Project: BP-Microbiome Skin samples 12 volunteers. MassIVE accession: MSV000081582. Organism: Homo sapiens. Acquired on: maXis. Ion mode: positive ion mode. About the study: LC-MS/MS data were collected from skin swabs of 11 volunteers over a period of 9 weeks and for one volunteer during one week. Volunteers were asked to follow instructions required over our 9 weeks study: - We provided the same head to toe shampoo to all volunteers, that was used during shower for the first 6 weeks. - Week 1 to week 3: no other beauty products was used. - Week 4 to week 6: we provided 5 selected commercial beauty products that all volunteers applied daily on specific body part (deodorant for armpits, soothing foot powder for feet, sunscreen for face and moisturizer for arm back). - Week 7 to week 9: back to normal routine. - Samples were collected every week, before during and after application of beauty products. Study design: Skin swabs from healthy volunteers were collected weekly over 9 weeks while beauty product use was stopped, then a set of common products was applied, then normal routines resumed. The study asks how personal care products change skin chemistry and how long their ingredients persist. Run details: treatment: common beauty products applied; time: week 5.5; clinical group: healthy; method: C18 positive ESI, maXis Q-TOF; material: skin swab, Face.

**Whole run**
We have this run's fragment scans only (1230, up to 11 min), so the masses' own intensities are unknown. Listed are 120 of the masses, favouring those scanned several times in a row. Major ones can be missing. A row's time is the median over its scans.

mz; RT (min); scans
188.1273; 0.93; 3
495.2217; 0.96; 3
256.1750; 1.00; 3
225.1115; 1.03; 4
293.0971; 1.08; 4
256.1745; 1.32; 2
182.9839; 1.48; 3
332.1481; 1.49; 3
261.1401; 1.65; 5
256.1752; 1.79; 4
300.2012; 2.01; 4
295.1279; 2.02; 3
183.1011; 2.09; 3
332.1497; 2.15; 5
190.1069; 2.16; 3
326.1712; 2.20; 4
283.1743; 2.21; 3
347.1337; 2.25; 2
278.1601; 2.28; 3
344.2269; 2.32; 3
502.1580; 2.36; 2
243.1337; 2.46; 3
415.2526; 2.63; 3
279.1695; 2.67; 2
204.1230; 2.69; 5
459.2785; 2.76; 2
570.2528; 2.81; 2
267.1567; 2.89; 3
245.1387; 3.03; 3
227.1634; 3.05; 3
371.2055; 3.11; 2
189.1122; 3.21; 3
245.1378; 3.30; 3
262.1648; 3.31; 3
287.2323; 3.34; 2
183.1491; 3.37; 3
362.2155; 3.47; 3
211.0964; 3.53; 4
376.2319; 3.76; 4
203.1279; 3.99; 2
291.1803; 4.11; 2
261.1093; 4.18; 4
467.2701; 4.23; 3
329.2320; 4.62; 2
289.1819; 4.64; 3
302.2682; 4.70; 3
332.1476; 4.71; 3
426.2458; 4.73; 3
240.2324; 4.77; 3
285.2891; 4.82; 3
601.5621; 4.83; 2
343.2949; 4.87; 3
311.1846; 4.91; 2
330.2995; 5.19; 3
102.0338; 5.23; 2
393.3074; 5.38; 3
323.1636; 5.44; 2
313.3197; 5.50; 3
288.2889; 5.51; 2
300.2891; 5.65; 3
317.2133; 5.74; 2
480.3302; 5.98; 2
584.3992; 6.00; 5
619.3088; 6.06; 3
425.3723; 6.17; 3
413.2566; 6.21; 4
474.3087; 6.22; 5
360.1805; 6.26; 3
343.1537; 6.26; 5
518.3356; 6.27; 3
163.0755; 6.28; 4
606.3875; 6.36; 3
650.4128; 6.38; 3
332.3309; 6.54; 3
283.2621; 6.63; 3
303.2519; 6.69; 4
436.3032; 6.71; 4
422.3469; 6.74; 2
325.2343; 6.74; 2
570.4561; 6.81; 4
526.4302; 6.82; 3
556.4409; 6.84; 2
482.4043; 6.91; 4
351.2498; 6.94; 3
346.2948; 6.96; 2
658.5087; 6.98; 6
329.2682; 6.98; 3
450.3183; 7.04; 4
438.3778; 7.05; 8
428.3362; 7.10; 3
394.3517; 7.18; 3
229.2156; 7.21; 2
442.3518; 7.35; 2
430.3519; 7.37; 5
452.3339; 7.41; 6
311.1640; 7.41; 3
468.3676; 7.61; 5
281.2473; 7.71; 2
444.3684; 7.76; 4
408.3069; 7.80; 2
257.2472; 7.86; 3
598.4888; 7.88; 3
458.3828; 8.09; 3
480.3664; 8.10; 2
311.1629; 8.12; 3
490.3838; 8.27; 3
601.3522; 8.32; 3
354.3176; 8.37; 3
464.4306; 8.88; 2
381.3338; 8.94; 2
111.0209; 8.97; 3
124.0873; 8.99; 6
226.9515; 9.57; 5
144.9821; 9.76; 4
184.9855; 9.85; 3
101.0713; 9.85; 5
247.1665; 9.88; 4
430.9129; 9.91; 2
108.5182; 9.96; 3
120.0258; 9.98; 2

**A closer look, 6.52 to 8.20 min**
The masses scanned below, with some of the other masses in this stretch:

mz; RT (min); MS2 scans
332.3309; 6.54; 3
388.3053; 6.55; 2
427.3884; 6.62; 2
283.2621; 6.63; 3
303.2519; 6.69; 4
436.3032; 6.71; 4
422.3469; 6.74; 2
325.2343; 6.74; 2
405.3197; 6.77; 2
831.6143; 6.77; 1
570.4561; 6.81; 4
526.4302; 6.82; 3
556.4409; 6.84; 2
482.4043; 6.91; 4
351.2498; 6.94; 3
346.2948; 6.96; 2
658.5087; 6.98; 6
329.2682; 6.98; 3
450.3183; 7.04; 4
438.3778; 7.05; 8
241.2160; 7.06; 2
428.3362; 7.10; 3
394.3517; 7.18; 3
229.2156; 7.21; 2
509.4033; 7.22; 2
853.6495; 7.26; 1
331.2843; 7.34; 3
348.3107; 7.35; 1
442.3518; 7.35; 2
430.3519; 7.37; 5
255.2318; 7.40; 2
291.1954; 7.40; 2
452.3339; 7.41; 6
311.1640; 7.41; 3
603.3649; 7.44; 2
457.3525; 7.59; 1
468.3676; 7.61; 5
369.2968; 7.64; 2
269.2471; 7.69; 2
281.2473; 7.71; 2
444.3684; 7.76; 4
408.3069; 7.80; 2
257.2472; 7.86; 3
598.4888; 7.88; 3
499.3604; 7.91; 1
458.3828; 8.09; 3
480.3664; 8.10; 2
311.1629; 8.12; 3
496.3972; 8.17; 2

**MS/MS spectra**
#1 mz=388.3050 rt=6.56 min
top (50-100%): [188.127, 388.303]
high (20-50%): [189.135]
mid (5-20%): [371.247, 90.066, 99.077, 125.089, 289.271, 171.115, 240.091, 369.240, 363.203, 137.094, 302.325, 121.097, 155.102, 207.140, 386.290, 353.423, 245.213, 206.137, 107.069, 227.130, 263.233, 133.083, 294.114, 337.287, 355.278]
Composition C19H43NNaO5+; not identified further. This ion alone may not settle the call.

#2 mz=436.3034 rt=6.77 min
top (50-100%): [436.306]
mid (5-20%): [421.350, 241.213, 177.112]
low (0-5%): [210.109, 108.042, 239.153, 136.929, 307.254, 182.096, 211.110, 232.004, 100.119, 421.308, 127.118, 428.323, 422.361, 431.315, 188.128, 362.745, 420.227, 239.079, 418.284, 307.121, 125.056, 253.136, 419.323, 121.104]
Not annotated.

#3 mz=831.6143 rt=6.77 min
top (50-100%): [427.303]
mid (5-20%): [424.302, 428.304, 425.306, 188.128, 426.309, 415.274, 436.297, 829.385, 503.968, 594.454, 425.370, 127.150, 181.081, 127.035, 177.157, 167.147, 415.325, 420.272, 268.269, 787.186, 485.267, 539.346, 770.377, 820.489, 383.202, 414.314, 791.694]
C44H88NaO12+; most likely C22H44O6 as [2M+Na]+. No structure assigned. This ion alone may not settle the call. Estimated probability 0.77.
Assigned peaks:
  127.035: C4H8NaO3+
  539.346: C26H51O11+

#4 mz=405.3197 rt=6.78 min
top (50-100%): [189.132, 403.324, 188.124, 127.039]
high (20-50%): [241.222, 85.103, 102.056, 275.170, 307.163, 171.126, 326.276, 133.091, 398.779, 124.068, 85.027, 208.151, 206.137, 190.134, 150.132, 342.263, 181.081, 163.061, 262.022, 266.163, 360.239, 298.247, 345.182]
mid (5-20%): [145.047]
Comes out with scan 3, and the two masses fit one molecule, C22H44O6, as [2M+Na]+ there and [M+H]+ here. So this ion is probably C22H45O6+.

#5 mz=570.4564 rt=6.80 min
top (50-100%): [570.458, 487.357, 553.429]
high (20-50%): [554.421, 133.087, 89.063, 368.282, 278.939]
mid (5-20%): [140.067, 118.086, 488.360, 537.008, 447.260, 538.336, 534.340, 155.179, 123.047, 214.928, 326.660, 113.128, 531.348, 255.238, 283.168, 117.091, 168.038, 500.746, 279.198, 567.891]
Mass differences fit NH3 to 553.429. Low-mass fragments fit 155.179 C11H23+, 118.086 C5H12NO2+.

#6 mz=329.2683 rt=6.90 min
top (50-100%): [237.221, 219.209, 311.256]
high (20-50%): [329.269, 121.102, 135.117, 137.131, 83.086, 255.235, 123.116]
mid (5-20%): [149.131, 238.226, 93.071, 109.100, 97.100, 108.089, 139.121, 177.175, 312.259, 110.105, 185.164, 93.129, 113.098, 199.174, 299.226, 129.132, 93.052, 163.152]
Composition C19H37O4+; not identified further. Estimated probability 1.00.
Assigned peaks:
  83.086: C6H11+
  93.071: C7H9+
  97.100: C7H13+
  121.102: C9H13+
  123.116: C9H15+
  135.117: C10H15+
  137.131: C10H17+
  149.131: C11H17+
  219.209: C16H27+
  237.221: C16H29O+
  311.256: C19H35O3+
  329.269: precursor

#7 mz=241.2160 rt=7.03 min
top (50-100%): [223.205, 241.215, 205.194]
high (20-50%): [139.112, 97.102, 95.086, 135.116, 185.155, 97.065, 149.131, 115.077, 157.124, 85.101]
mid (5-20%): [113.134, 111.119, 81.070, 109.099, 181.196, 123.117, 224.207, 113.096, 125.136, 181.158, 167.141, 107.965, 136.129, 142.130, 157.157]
C15H29O2+; most likely C15H28O2 as [M+H]+. No structure assigned. Estimated probability 0.92.
Assigned peaks:
  81.070: C6H9+
  85.101: C6H13+
  95.086: C7H11+
  97.065: C6H9O+
  97.102: C7H13+
  113.096: C7H13O+
  123.117: C9H15+
  139.112: C9H15O+
  157.157: C10H21O+
  181.158: C12H21O+
  181.196: C13H25+
  185.155: C11H21O2+
  205.194: C15H25+
  223.205: C15H27O+
  241.215: precursor

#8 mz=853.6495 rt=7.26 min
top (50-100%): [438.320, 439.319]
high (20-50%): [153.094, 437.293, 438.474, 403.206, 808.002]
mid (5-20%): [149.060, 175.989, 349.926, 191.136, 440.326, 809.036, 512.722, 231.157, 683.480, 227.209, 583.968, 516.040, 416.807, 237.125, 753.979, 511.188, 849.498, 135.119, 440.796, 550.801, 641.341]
Composition C46H90N2NaO10+; not identified further. This ion alone may not settle the call. Much of the strong signal is not assigned to this ion.

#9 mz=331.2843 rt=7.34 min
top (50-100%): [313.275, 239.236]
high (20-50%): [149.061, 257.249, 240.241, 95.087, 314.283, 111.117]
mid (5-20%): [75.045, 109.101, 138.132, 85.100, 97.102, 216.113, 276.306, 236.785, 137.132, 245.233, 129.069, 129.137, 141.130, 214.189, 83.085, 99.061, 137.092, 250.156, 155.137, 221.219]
Composition C19H39O4+; not identified further. Estimated probability 0.99.
Assigned peaks:
  75.045: C3H7O2+
  83.085: C6H11+
  85.100: C6H13+
  97.102: C7H13+
  109.101: C8H13+
  111.117: C8H15+
  137.132: C10H17+
  239.236: C16H31O+
  257.249: C16H33O2+
  313.275: C19H37O3+

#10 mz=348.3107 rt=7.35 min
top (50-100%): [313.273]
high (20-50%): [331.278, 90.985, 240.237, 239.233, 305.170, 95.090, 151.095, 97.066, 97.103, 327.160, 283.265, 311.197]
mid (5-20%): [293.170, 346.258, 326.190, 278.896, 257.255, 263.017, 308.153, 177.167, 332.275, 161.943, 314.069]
A weak lead: MG 16:0, C19H38O4, [M+NH4]+. Much of the strong signal is not assigned to this ion.

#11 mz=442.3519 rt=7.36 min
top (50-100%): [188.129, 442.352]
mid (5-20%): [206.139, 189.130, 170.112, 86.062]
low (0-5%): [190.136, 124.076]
C25H48NO5+; most likely C25H47NO5 as [M+H]+. No structure assigned. Estimated probability 0.93. Class: Fatty Acyls.
Assigned peaks:
  188.129: C9H18NO3+
  206.139: C9H20NO4+
  442.352: precursor

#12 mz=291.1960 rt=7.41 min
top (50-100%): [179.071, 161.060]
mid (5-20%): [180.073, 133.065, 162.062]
Octinoxate, CCCCC(CC)COC(=O)C=Cc1ccc(OC)cc1; C18H26O3, [M+H]+. No standard was run. Estimated probability 0.99. Class: Cinnamic acids and derivatives.
Candidates for C18H26O3 [M+H]+, with the chance of each:
  Octinoxate, CCCCC(CC)COC(=O)C=Cc1ccc(OC)cc1 99%
  something else 1%
Assigned peaks:
  133.065: C9H9O+ (*C=Cc1ccc(OC)cc1)
  161.060: C10H9O2+ (*C(=O)C=Cc1ccc(OC)cc1)
  179.071: C10H11O3+ (*OC(=O)C=Cc1ccc(OC)cc1)

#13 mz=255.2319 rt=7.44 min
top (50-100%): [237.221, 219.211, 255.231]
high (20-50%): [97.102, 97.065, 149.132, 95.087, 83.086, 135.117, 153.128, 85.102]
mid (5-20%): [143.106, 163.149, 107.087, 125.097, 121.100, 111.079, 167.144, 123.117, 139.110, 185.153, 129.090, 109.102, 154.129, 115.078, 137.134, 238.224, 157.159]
Composition C16H31O2+; not identified further. Estimated probability 1.00.
Assigned peaks:
  83.086: C6H11+
  85.102: C6H13+
  95.087: C7H11+
  97.065: C6H9O+
  97.102: C7H13+
  107.087: C8H11+
  109.102: C8H13+
  111.079: C7H11O+
  121.100: C9H13+
  123.117: C9H15+
  125.097: C8H13O+
  129.090: C7H13O2+
  135.117: C10H15+
  137.134: C10H17+
  143.106: C8H15O2+
  153.128: C10H17O+
  157.159: C10H21O+
  167.144: C11H19O+
  185.153: C11H21O2+
  219.211: C16H27+
  237.221: C16H29O+
  255.231: precursor

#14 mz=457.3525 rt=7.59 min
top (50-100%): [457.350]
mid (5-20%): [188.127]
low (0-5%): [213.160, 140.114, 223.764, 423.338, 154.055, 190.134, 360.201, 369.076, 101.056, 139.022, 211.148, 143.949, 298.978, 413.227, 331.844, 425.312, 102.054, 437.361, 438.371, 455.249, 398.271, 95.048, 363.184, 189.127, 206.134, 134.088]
Best ion formula, uncertain: C24H50NaO6+. This ion alone may not settle the call.

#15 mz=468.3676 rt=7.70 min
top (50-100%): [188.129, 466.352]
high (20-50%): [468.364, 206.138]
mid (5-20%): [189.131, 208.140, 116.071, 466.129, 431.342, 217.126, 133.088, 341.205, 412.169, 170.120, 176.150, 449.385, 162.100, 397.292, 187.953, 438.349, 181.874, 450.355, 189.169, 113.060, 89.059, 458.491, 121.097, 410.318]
Best ion formula, uncertain: C27H50NO5+.

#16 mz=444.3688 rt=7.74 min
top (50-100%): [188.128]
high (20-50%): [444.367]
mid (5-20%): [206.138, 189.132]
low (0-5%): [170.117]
C25H50NO5+; most likely C25H49NO5 as [M+H]+. No structure assigned. Estimated probability 0.99. Class: Fatty Acyls.
Candidates for C25H49NO5 [M+H]+, with the chance of each:
  CCCCCCCCCCCCCCCC(=O)OCCCNC(=O)C(O)C(C)(C)CO (in silico) 21%
  CCCCCCCCCCCCCCCC(=O)OCC(C)(C)C(O)C(=O)NCCCO 6%
  something else 73%
Assigned peaks:
  170.117: C9H16NO2+
  188.128: C9H18NO3+
  206.138: C9H20NO4+
  444.367: precursor

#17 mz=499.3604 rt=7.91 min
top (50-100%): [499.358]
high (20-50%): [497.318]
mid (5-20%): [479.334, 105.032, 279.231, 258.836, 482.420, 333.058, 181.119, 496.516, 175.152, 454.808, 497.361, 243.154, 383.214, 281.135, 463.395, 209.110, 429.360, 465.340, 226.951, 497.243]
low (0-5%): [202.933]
Composition C26H52NaO7+; not identified further. This ion alone may not settle the call.

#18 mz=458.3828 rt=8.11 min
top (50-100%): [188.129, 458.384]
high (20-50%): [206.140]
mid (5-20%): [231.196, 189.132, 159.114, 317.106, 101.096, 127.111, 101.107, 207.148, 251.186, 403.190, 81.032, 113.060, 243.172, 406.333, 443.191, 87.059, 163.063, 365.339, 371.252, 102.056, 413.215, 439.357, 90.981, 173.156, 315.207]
Formula C26H51NO5 ([M+H]+), rings plus double bonds: 2. No structure assigned.
Assigned peaks:
  101.096: C6H13O+
  102.056: C4H8NO2+
  113.060: C6H9O2+
  127.111: C8H15O+
  188.129: C9H18NO3+
  206.140: C9H20NO4+
  231.196: C13H27O3+
  243.172: C17H23O+
  251.186: C12H27O5+
  365.339: C24H45O2+
  406.333: C25H44NO3+
  458.384: precursor

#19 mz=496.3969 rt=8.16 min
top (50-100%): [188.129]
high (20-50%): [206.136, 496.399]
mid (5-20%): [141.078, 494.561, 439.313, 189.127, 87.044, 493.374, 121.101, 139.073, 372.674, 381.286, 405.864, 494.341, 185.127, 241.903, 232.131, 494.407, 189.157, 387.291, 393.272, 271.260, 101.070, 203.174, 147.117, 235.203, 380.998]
Low-mass fragments fit 147.117 C11H15+, 121.101 C9H13+, 101.070 C4H9N2O+, 87.044 C4H7O2+.

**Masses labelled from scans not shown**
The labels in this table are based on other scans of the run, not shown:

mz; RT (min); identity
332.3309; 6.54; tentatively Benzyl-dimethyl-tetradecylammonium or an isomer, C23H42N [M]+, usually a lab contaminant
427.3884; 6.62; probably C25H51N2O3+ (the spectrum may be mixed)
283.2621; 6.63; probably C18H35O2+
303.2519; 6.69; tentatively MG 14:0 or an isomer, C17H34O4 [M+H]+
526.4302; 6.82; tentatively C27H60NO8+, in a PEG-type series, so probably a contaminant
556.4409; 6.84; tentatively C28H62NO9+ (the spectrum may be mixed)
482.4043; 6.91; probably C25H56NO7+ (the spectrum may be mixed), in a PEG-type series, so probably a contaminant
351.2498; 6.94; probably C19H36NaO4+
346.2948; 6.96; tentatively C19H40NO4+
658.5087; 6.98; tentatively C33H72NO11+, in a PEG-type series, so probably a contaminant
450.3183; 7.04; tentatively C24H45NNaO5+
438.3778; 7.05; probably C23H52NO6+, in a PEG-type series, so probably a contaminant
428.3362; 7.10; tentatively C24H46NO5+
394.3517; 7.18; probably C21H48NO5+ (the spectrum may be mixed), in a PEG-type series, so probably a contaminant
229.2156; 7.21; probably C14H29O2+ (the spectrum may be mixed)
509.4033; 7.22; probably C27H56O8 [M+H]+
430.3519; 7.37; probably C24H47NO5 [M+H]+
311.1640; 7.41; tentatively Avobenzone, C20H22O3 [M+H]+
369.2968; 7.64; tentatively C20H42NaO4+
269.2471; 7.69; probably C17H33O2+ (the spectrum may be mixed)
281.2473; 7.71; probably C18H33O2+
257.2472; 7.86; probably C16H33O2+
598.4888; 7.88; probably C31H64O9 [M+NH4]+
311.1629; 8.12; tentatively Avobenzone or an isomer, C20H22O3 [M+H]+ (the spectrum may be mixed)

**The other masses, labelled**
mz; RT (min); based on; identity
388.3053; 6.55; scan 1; probably C19H43NNaO5+
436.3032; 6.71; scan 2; not assigned
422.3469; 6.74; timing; probably [M+NH4]+ of the molecule that gives 831.6143 (C22H44O6)
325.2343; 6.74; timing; probably [M+Na]+ of the molecule that gives 303.2519 (tentatively MG 14:0 or an isomer)
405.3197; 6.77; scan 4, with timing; probably [M+H]+ of the molecule that gives 831.6143 (C22H44O6)
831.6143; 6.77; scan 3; probably C22H44O6 [2M+Na]+
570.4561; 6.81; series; likely an ethoxylated polymer, one of a series 44.026 Da apart in neutral mass
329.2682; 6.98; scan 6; C19H37O4+
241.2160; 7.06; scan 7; probably C15H28O2 [M+H]+
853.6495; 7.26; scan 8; probably C46H90N2NaO10+ (the spectrum may be mixed)
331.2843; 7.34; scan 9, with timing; probably [M+H]+ of the molecule that gives 348.3107 (tentatively MG 16:0)
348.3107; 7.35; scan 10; tentatively MG 16:0, C19H38O4 [M+NH4]+ (the spectrum may be mixed)
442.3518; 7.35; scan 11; probably C25H47NO5 [M+H]+
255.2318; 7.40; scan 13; C16H31O2+
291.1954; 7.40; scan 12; Octinoxate, C18H26O3 [M+H]+, usually a lab contaminant
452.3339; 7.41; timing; probably [M+Na]+ of the molecule that gives 430.3519 (C24H47NO5)
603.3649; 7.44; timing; probably [2M+Na]+ of the molecule that gives 291.1954 (Octinoxate), usually a lab contaminant
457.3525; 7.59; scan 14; tentatively C24H50NaO6+
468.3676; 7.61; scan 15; tentatively C27H50NO5+
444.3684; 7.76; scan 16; probably C25H49NO5 [M+H]+
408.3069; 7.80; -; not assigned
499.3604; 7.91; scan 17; probably C26H52NaO7+
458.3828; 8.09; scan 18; probably C26H51NO5 [M+H]+
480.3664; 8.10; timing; probably [M+Na]+ of the molecule that gives 458.3828 (C26H51NO5)
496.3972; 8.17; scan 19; not assigned

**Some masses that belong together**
- At 6.69 min, 2 masses probably come from one molecule, tentatively MG 14:0 or an isomer (C17H34O4): 303.2519 [M+H]+ and 325.2343 [M+Na]+.
- At 6.77 min, 3 masses probably come from one molecule, C22H44O6: 831.6143 [2M+Na]+, 405.3197 [M+H]+ and 422.3469 [M+NH4]+.
- At 7.35 min, 2 masses probably come from one molecule, tentatively MG 16:0 (C19H38O4): 348.3107 [M+NH4]+ and 331.2843 [M+H]+.
- At 7.37 min, 2 masses probably come from one molecule, C24H47NO5: 430.3519 [M+H]+ and 452.3339 [M+Na]+.
- At 7.40 min, 2 masses probably come from one molecule, Octinoxate (C18H26O3), usually a lab contaminant: 291.1954 [M+H]+ and 603.3649 [2M+Na]+.
- At 8.09 min, 2 masses probably come from one molecule, C26H51NO5: 458.3828 [M+H]+ and 480.3664 [M+Na]+.